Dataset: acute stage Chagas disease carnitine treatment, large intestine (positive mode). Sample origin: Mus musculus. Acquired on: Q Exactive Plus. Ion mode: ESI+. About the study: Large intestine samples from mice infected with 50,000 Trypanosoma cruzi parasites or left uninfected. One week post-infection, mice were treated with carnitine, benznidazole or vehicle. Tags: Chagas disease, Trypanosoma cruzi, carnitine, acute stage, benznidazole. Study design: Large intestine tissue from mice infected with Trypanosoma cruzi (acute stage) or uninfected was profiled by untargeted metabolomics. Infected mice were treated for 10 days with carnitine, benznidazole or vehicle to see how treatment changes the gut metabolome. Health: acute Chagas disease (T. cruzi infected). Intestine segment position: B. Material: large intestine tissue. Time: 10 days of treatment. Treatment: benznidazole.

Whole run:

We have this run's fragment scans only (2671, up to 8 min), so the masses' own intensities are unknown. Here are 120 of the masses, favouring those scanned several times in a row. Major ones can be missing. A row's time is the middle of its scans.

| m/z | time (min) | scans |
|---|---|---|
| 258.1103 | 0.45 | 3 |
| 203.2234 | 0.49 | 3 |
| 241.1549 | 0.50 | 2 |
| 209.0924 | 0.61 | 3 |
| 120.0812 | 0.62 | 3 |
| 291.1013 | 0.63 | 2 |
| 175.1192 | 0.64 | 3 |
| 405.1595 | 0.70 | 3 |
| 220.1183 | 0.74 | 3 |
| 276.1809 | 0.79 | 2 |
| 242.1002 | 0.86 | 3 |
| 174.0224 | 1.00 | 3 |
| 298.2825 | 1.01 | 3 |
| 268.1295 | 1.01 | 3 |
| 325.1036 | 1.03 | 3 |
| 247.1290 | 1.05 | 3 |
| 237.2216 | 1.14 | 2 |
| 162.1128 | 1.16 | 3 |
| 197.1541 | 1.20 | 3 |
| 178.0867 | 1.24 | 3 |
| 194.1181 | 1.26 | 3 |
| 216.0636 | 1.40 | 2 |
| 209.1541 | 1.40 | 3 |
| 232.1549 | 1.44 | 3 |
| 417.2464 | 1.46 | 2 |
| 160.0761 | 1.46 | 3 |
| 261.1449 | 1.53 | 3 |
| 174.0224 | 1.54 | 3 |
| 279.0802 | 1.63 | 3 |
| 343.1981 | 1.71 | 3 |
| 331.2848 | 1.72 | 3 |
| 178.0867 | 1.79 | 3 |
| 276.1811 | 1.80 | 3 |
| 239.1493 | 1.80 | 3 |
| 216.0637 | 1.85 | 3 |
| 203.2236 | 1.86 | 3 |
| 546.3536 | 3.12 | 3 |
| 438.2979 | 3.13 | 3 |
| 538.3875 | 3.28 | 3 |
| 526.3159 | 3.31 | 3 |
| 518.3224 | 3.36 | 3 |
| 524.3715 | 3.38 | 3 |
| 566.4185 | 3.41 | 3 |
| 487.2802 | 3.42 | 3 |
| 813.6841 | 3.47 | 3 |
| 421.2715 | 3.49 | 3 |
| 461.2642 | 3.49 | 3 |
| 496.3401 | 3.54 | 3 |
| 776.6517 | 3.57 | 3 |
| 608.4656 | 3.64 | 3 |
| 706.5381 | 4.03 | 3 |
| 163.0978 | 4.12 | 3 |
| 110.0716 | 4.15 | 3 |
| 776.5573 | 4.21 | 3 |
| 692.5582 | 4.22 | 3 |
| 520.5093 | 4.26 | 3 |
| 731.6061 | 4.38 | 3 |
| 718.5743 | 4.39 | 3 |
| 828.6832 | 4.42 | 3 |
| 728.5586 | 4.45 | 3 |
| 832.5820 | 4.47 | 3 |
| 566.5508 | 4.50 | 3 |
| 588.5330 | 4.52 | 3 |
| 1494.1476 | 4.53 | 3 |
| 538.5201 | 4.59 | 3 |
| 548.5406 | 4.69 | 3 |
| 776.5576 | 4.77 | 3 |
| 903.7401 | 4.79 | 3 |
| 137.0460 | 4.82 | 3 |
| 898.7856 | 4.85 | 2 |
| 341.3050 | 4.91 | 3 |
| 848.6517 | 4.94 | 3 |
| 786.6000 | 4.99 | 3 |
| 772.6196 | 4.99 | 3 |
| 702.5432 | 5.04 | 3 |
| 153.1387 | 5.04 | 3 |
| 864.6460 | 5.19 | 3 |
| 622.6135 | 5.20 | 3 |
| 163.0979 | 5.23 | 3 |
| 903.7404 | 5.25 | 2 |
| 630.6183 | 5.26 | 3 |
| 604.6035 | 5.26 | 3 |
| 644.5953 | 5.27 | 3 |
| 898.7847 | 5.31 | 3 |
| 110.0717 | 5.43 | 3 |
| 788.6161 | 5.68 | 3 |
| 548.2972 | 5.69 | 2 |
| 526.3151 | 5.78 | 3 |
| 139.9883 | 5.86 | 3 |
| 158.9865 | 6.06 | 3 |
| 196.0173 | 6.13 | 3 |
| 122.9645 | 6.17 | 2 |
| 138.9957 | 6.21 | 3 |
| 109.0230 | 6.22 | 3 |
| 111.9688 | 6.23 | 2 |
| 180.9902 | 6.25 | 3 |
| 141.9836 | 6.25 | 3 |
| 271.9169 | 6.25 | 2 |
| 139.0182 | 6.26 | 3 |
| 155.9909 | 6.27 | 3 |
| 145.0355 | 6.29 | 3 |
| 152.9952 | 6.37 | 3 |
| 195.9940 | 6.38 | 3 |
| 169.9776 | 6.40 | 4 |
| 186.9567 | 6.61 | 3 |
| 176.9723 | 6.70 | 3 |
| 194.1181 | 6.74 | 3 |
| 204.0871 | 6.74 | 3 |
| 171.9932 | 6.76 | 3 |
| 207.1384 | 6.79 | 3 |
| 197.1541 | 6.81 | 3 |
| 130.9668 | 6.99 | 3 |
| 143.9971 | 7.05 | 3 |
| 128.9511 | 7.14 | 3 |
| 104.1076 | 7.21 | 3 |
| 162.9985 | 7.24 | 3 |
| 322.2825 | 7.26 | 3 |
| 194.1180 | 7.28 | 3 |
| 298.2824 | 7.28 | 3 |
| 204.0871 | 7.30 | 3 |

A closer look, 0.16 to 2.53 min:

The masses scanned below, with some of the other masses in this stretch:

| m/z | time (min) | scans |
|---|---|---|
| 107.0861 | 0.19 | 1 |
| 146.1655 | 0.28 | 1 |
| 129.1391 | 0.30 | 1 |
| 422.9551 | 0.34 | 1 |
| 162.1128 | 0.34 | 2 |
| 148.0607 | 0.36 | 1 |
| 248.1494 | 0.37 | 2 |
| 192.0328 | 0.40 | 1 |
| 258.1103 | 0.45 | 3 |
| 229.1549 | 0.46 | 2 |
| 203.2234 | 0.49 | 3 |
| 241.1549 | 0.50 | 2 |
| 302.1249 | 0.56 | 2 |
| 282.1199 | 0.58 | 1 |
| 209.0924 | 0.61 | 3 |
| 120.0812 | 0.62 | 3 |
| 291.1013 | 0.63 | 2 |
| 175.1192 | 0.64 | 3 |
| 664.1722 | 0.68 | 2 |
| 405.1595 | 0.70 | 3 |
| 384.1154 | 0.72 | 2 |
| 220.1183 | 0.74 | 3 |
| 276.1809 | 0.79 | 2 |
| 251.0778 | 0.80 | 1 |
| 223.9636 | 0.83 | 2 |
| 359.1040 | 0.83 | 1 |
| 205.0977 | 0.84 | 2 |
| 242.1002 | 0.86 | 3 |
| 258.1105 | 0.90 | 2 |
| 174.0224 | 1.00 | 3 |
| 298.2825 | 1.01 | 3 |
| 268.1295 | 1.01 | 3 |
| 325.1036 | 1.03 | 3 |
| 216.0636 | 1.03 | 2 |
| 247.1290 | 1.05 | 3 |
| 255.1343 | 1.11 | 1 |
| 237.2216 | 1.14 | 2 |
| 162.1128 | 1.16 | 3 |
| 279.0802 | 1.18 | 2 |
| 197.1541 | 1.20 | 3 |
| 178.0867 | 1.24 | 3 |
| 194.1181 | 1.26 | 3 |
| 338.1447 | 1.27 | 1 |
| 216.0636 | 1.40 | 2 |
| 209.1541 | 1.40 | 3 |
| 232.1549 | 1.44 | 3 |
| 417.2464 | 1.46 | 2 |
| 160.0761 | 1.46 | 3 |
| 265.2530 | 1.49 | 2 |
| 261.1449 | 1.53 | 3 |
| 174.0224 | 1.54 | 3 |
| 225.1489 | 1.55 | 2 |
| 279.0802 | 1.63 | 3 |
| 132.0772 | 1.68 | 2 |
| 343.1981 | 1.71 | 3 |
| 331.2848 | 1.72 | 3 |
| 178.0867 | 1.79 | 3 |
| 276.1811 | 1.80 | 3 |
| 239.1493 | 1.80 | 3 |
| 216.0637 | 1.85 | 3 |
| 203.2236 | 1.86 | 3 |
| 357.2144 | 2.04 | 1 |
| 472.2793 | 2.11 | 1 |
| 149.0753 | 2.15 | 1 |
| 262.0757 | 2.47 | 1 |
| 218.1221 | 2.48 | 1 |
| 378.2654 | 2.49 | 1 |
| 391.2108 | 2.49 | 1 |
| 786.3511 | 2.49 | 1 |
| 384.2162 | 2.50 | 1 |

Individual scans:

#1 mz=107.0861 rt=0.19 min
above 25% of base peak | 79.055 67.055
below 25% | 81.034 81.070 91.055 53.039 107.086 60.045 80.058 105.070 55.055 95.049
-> Ion formula C8H11+; adduct and structure open.
Fragment ions:
  53.039 = C4H5+
  55.055 = C4H7+
  67.055 = C5H7+
  79.055 = C6H7+
  81.070 = C6H9+
  91.055 = C7H7+
  107.086 = precursor

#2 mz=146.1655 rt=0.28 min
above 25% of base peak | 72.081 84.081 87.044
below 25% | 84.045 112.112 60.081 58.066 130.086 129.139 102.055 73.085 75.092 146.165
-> C7H19N3, seen as [M+H]+; assigned to spermidine, NCCCCNCCCN.
Fragment ions:
  58.066 = C3H8N+
  60.081 = C3H10N+
  72.081 = C4H10N+ from *CCCCN
  75.092 = C3H11N2+
  129.139 = C7H17N2+
  146.165 = precursor
Chance of each structure for C7H19N3 [M+H]+:
  0.93 spermidine, NCCCCNCCCN
  0.07 other

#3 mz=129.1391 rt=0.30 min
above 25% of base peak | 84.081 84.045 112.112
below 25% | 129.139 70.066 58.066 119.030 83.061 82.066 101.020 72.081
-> Comes out with scan 2, and the two masses fit one molecule, C7H19N3, as [M+H]+ there and [M+H-NH3]+ here. The ion is then C7H17N2+.
Fragment ions:
  58.066 = C3H8N+
  70.066 = C4H8N+
  72.081 = C4H10N+
  84.081 = C5H10N+
  112.112 = C7H14N+
  129.139 = precursor

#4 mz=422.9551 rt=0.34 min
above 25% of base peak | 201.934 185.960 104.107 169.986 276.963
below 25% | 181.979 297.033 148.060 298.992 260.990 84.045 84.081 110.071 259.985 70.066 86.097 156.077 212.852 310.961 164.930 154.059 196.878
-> By mass alone: 156.077 C6H10N3O2+, 110.071 C5H8N3+, 104.107 C5H14NO+, 86.097 C5H12N+, 84.081 C5H10N+, 84.045 C4H6NO+, 70.066 C4H8N+. Possible markers: 110.071 (histidine immonium), 104.107 (choline), 84.081 (lysine or pipecolate immonium). No confident formula. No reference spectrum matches.

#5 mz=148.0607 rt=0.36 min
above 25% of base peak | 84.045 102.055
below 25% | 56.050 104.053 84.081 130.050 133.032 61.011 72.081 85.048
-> Ion formula C5H10NO4+; adduct and structure open. Class: Carboxylic acids and derivatives.
Fragment ions:
  56.050 = C3H6N+
  84.045 = C4H6NO+
  102.055 = C4H8NO2+
  130.050 = C5H8NO3+

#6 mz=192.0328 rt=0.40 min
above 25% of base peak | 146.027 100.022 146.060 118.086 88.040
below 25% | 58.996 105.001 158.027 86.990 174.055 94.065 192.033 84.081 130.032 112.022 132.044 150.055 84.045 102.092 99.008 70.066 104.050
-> Ion C6H10NO4S+, likely [M+H]+ of C6H9NO4S; structure open. Class: Carboxylic acids and derivatives.
Fragment ions:
  58.996 = C2H3S+
  70.066 = C4H8N+
  84.045 = C4H6NO+
  84.081 = C5H10N+
  86.990 = C3H3OS+
  88.040 = C3H6NO2+
  94.065 = C6H8N+
  99.008 = C4H3O3+
  100.022 = C4H6NS+
  105.001 = C3H5O2S+
  112.022 = C5H6NS+
  130.032 = C5H8NOS+
  146.027 = C5H8NO2S+
  192.033 = precursor
Chance of each structure for C6H9NO4S [M+H]+:
  0.30 2-methyl-1,3-thiazolidine-2,4-dicarboxylic acid, CC1(C(=O)O)NC(C(=O)O)CS1
  0.12 2-(carboxymethyl)-1,3-thiazolidine-4-carboxylic acid, O=C(O)CC1NC(C(=O)O)CS1
  0.09 thiomorpholine-3,5-dicarboxylic acid, O=C(O)C1CSCC(C(=O)O)N1
  0.05 thiomorpholine-2,5-dicarboxylic acid, O=C(O)C1CSC(C(=O)O)CN1
  0.44 other

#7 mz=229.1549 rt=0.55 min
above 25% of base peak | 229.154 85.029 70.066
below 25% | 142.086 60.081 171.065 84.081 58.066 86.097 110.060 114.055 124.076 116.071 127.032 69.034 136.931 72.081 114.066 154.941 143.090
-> Ion formula probably C11H21N2O3+.
Fragment ions:
  58.066 = C3H8N+
  60.081 = C3H10N+
  69.034 = C4H5O+
  70.066 = C4H8N+
  72.081 = C4H10N+
  84.081 = C5H10N+
  85.029 = C4H5O2+
  86.097 = C5H12N+
  110.060 = C6H8NO+
  114.055 = C5H8NO2+
  116.071 = C5H10NO2+
  124.076 = C7H10NO+
  142.086 = C7H12NO2+
  229.154 = precursor
Chance of each structure for C11H20N2O3 [M]+:
  0.15 Tmap, CC(C(=O)N1CCCC1C(=O)[O-])[N+](C)(C)C
  0.85 other

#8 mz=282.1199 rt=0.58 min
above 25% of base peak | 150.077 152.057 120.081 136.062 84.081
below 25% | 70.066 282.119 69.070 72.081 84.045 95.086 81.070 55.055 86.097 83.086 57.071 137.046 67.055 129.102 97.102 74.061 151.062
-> Ion formula probably C11H16N5O4+. Class: Purine nucleosides.
Fragment ions:
  55.055 = C4H7+
  57.071 = C4H9+
  67.055 = C5H7+
  69.070 = C5H9+
  70.066 = C4H8N+
  72.081 = C4H10N+
  74.061 = C3H8NO+
  81.070 = C6H9+
  83.086 = C6H11+
  84.045 = C4H6NO+
  84.081 = C5H10N+
  86.097 = C5H12N+
  95.086 = C7H11+
  97.102 = C7H13+
  120.081 = C8H10N+
  129.102 = C6H13N2O+
  136.062 = C5H6N5+
  137.046 = C5H5N4O+
  150.077 = C6H8N5+
  151.062 = C6H7N4O+
  152.057 = C5H6N5O+
  282.119 = precursor

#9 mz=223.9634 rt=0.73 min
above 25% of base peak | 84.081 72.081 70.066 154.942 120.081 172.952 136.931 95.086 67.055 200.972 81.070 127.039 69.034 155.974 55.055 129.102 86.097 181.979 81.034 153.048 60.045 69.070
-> No confident formula. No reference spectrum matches.

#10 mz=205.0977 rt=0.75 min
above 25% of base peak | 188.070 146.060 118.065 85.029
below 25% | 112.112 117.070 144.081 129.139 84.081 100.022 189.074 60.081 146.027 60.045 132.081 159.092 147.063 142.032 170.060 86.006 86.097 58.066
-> Ion C11H13N2O2+, likely [M+H]+ of C11H12N2O2; structure open. Class: Carboxylic acids and derivatives.
Fragment ions:
  58.066 = C3H8N+
  60.045 = C2H6NO+
  84.081 = C5H10N+
  85.029 = C4H5O2+
  117.070 = C9H9+
  118.065 = C8H8N+
  132.081 = C9H10N+
  144.081 = C10H10N+
  146.060 = C9H8NO+
  159.092 = C10H11N2+
  170.060 = C11H8NO+
  188.070 = C11H10NO2+
Chance of each structure for C11H12N2O2 [M+H]+:
  0.38 Tryptophan, NC(Cc1c[nH]c2ccccc12)C(=O)O
  0.03 2-(1H-indol-3-ylmethylamino)acetic acid, O=C(O)CNCc1c[nH]c2ccccc12
  0.59 other

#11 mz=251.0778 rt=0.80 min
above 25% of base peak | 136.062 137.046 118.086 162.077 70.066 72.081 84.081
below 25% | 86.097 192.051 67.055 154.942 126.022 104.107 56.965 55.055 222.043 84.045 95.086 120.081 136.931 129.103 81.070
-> Ion formula probably C10H11N4O4+. A better scan would help confirm this.

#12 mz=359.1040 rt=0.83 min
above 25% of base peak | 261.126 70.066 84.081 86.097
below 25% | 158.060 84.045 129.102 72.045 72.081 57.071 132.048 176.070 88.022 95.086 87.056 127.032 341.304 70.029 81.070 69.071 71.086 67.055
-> Ion C11H24N2O7PS+, likely [M+H]+ of C11H23N2O7PS; structure open.
Fragment ions:
  57.071 = C4H9+
  67.055 = C5H7+
  69.071 = C5H9+
  70.029 = C3H4NO+
  70.066 = C4H8N+
  71.086 = C5H11+
  72.045 = C3H6NO+
  72.081 = C4H10N+
  81.070 = C6H9+
  84.045 = C4H6NO+
  84.081 = C5H10N+
  86.097 = C5H12N+
  87.056 = C3H7N2O+
  88.022 = C3H6NS+
  95.086 = C7H11+
  127.032 = C5H7N2S+
  129.102 = C6H13N2O+
  132.048 = C5H10NOS+
  158.060 = C10H8NO+
  176.070 = C10H10NO2+
  261.126 = C11H21N2O3S+
Chance of each structure for C11H23N2O7PS [M+H]+:
  0.47 Phosphopantetheine, CC(C)(COP(=O)(O)O)C(O)C(=O)NCCC(=O)NCCS
  0.53 other

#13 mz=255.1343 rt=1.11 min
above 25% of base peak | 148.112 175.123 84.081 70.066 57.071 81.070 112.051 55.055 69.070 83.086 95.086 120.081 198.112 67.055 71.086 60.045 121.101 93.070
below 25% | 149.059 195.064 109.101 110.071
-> Ion formula probably C12H19N2O4+. Another ion of the same compound would help confirm this.
Fragment ions:
  55.055 = C4H7+
  57.071 = C4H9+
  60.045 = C2H6NO+
  67.055 = C5H7+
  69.070 = C5H9+
  70.066 = C4H8N+
  71.086 = C5H11+
  81.070 = C6H9+
  83.086 = C6H11+
  84.081 = C5H10N+
  93.070 = C7H9+
  95.086 = C7H11+
  109.101 = C8H13+
  120.081 = C8H10N+
  121.101 = C9H13+
  148.112 = C10H14N+
  175.123 = C11H15N2+
  198.112 = C10H16NO3+

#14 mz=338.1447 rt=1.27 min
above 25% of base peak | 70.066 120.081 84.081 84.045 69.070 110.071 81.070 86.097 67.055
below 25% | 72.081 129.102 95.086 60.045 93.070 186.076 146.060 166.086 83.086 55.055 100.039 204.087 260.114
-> Ranked ion formulas (unconfirmed): C13H24NO9+, score 0.88. If C13H24NO9+: fragments: 260.114 C11H18NO6+, 204.087 C8H14NO5+, 186.076 C8H12NO4+, 166.086 C9H12NO2+, 95.086 C7H11+, 93.070 C7H9+, 83.086 C6H11+, 81.070 C6H9+, 69.070 C5H9+, 67.055 C5H7+, 55.055 C4H7+. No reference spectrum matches.

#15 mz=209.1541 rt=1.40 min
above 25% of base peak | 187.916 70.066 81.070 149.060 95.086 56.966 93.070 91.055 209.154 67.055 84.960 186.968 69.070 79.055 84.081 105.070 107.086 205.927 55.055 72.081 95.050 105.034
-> By mass alone: 107.086 C8H11+, 105.070 C8H9+, 95.086 C7H11+, 95.050 C6H7O+, 93.070 C7H9+, 91.055 C7H7+, 81.070 C6H9+, 79.055 C6H7+, 72.081 C4H10N+, 69.070 C5H9+, 67.055 C5H7+, 55.055 C4H7+. Possible markers: 91.055 (benzyl or tropylium). No confident formula. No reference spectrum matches.

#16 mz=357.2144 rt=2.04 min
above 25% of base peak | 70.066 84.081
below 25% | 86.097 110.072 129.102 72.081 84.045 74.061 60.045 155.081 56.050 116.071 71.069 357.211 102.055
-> Ion C16H29N4O5+, likely [M+H]+ of C16H28N4O5; structure open.
Fragment ions:
  56.050 = C3H6N+
  60.045 = C2H6NO+
  70.066 = C4H8N+
  72.081 = C4H10N+
  74.061 = C3H8NO+
  84.045 = C4H6NO+
  84.081 = C5H10N+
  86.097 = C5H12N+
  102.055 = C4H8NO2+
  110.072 = C5H8N3+
  116.071 = C5H10NO2+
  129.102 = C6H13N2O+
  155.081 = C7H11N2O2+
  357.211 = precursor

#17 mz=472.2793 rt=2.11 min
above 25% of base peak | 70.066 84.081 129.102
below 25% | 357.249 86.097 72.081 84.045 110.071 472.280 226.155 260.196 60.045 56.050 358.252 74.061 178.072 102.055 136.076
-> By mass alone: 110.071 C5H8N3+, 86.097 C5H12N+, 84.081 C5H10N+, 84.045 C4H6NO+, 72.081 C4H10N+, 70.066 C4H8N+, 60.045 C2H6NO+. Possible markers: 86.097 (leucine or isoleucine immonium), 84.081 (lysine or pipecolate immonium), 70.066 (proline immonium). No confident formula. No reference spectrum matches.

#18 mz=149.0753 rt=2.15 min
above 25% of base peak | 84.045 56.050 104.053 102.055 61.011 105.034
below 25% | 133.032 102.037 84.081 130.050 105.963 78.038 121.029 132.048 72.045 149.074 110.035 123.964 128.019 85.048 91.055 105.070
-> Precursor loses CH3NO to 104.053. By mass alone: 84.081 C5H10N+, 72.045 C3H6NO+, 56.050 C3H6N+. Possible markers: 84.081 (lysine or pipecolate immonium). No confident formula. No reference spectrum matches.

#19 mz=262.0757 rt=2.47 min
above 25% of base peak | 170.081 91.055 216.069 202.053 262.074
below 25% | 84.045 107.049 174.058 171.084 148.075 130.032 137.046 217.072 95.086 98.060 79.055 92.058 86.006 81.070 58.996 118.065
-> Ion formula C10H16NO5S+; adduct and structure open.
Fragment ions:
  58.996 = C2H3S+
  79.055 = C6H7+
  81.070 = C6H9+
  84.045 = C4H6NO+
  86.006 = C3H4NS+
  91.055 = C7H7+
  95.086 = C7H11+
  98.060 = C5H8NO+
  107.049 = C7H7O+
  118.065 = C8H8N+
  130.032 = C5H8NOS+
  137.046 = C4H9O5+
  148.075 = C9H10NO+
  170.081 = C8H12NO3+
  174.058 = C7H12NO2S+
  202.053 = C8H12NO3S+
  216.069 = C9H14NO3S+
  262.074 = precursor
Chance of each structure for C10H17NO6S [M+H-H2O]+:
  0.06 O=C(O)CCCC(NC(CCS)C(=O)O)C(=O)O
  0.04 CSCCC(NC(CCC(=O)O)C(=O)O)C(=O)O
  0.90 other

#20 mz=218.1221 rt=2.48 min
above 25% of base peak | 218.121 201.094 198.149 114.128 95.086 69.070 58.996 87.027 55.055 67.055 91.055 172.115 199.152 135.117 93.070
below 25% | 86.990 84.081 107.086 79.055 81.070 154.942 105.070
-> Ion C10H20NO2S+, likely [M+H]+ of C10H19NO2S; structure open.
Fragment ions:
  55.055 = C4H7+
  58.996 = C2H3S+
  67.055 = C5H7+
  69.070 = C5H9+
  79.055 = C6H7+
  81.070 = C6H9+
  84.081 = C5H10N+
  86.990 = C3H3OS+
  87.027 = C4H7S+
  91.055 = C7H7+
  93.070 = C7H9+
  95.086 = C7H11+
  105.070 = C8H9+
  107.086 = C8H11+
  114.128 = C7H16N+
  135.117 = C10H15+
  172.115 = C9H18NS+
  201.094 = C10H17O2S+
  218.121 = precursor

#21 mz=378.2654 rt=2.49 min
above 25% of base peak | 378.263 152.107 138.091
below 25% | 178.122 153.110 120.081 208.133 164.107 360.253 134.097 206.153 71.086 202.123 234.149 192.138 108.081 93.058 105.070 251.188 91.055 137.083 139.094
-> Ranked ion formulas (unconfirmed): C22H36NO4+, score 0.85. If C22H36NO4+: fragment formulas: 360.253 C22H34NO3+, 234.149 C14H20NO2+, 208.133 C12H18NO2+, 206.153 C13H20NO+, 202.123 C13H16NO+, 192.138 C12H18NO+, 178.122 C11H16NO+, 164.107 C10H14NO+, 152.107 C9H14NO+, 138.091 C8H12NO+, 134.097 C9H12N+, 120.081 C8H10N+, 108.081 C7H10N+, 105.070 C8H9+, 91.055 C7H7+, 71.086 C5H11+. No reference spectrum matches.

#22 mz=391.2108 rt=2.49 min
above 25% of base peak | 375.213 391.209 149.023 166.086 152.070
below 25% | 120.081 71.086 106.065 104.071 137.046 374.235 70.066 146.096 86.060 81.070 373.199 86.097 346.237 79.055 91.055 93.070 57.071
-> By mass alone: 146.096 C10H12N+, 120.081 C8H10N+, 106.065 C7H8N+, 104.071 C4H10NO2+, 93.070 C7H9+, 91.055 C7H7+, 86.097 C5H12N+, 86.060 C4H8NO+, 81.070 C6H9+, 79.055 C6H7+, 71.086 C5H11+, 70.066 C4H8N+, 57.071 C4H9+. Possible markers: 120.081 (phenylalanine immonium). No confident formula. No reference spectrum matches.

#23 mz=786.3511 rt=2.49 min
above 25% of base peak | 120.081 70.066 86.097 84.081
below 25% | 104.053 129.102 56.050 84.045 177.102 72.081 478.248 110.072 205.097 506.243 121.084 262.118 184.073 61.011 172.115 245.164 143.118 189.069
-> By mass alone: 120.081 C8H10N+, 110.072 C5H8N3+, 86.097 C5H12N+, 84.081 C5H10N+, 84.045 C4H6NO+, 72.081 C4H10N+, 70.066 C4H8N+, 56.050 C3H6N+. Possible markers: 120.081 (phenylalanine immonium), 84.081 (lysine or pipecolate immonium), 70.066 (proline immonium). No confident formula. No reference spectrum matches.

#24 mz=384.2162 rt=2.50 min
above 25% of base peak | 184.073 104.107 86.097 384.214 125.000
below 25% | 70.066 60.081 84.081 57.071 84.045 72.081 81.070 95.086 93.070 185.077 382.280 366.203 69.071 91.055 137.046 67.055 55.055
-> Tentatively the lipid LPC 8:0 (C16H34NO7P, [M+H]+).
Fragment ions:
  55.055 = C4H7+
  57.071 = C4H9+
  60.081 = C3H10N+
  67.055 = C5H7+
  69.071 = C5H9+
  70.066 = C4H8N+
  72.081 = C4H10N+
  81.070 = C6H9+
  84.045 = C4H6NO+
  84.081 = C5H10N+
  86.097 = C5H12N+
  91.055 = C7H7+
  93.070 = C7H9+
  95.086 = C7H11+
  104.107 = C5H14NO+
  125.000 = C2H6O4P+
  184.073 = C5H15NO4P+
  384.214 = precursor

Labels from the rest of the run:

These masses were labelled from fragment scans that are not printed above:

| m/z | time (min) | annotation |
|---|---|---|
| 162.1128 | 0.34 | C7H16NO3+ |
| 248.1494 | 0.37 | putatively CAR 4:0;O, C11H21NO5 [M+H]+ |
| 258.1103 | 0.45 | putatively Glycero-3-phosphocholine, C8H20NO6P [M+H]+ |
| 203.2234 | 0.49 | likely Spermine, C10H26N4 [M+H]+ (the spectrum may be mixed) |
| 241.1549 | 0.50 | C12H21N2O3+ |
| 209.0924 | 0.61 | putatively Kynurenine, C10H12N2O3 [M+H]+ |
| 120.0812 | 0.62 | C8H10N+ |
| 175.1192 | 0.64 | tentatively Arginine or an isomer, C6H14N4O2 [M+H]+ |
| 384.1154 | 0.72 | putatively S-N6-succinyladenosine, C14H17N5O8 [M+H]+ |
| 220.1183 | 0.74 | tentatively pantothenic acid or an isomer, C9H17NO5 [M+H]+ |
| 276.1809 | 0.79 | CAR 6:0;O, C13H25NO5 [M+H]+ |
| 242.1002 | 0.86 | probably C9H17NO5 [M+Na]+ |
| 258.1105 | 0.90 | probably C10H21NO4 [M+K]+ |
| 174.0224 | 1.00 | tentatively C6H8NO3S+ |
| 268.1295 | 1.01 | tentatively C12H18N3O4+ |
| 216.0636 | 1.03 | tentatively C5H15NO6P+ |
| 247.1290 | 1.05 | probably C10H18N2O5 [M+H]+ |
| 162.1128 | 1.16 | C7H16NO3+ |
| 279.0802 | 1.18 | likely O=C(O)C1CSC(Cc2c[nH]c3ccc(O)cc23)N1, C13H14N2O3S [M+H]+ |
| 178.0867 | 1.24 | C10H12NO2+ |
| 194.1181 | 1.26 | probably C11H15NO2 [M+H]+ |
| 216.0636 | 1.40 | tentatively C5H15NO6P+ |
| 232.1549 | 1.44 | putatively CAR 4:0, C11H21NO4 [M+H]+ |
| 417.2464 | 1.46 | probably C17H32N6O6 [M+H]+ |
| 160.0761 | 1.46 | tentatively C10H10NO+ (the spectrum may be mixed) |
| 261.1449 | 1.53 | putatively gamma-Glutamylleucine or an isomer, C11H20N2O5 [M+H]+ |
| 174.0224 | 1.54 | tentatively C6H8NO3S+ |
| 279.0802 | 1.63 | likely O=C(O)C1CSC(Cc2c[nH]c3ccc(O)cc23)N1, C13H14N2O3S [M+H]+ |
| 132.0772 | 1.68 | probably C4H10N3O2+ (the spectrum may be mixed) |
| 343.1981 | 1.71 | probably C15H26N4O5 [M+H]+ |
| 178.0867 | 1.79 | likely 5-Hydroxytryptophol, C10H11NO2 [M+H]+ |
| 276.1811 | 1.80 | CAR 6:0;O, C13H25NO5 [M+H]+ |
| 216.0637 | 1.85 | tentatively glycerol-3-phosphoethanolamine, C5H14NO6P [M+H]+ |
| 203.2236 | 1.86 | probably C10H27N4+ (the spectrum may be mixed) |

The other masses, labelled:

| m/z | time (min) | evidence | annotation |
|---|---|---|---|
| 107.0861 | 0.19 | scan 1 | C8H11+ |
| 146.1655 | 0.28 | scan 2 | spermidine, C7H19N3 [M+H]+ |
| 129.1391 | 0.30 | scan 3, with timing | probably [M+H-NH3]+ of the molecule that gives 146.1655 (spermidine) |
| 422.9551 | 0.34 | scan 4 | unknown |
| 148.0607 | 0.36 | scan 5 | C5H10NO4+ |
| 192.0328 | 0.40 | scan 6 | probably C6H9NO4S [M+H]+ |
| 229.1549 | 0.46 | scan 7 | tentatively C11H21N2O3+ |
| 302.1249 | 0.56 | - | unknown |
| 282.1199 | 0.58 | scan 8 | tentatively C11H16N5O4+ |
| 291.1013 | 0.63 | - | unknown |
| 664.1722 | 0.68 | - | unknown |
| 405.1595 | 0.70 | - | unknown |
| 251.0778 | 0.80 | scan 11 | tentatively C10H11N4O4+ |
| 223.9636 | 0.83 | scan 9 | unknown |
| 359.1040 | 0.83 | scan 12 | probably C11H23N2O7PS [M+H]+ |
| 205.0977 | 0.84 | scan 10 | probably C11H12N2O2 [M+H]+ |
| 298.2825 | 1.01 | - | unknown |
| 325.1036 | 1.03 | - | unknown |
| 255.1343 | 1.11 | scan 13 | tentatively C12H19N2O4+ |
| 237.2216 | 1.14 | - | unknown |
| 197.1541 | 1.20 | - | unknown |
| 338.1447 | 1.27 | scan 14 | unknown |
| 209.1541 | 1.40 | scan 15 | unknown |
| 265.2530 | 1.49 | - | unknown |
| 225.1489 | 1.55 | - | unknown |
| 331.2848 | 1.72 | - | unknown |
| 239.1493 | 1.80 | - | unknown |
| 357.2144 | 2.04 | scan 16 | probably C16H28N4O5 [M+H]+ |
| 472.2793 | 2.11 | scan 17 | unknown |
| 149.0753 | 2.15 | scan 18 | unknown |
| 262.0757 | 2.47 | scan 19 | C10H16NO5S+ |
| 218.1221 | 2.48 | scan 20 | probably C10H19NO2S [M+H]+ |
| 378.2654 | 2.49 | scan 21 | unknown |
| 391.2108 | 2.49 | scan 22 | unknown |
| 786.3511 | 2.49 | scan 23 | unknown |
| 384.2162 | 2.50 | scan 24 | tentatively LPC 8:0, C16H34NO7P [M+H]+ |

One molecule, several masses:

- At 0.28 min, 2 masses probably come from one molecule, spermidine (C7H19N3): 146.1655 [M+H]+ and 129.1391 [M+H-NH3]+.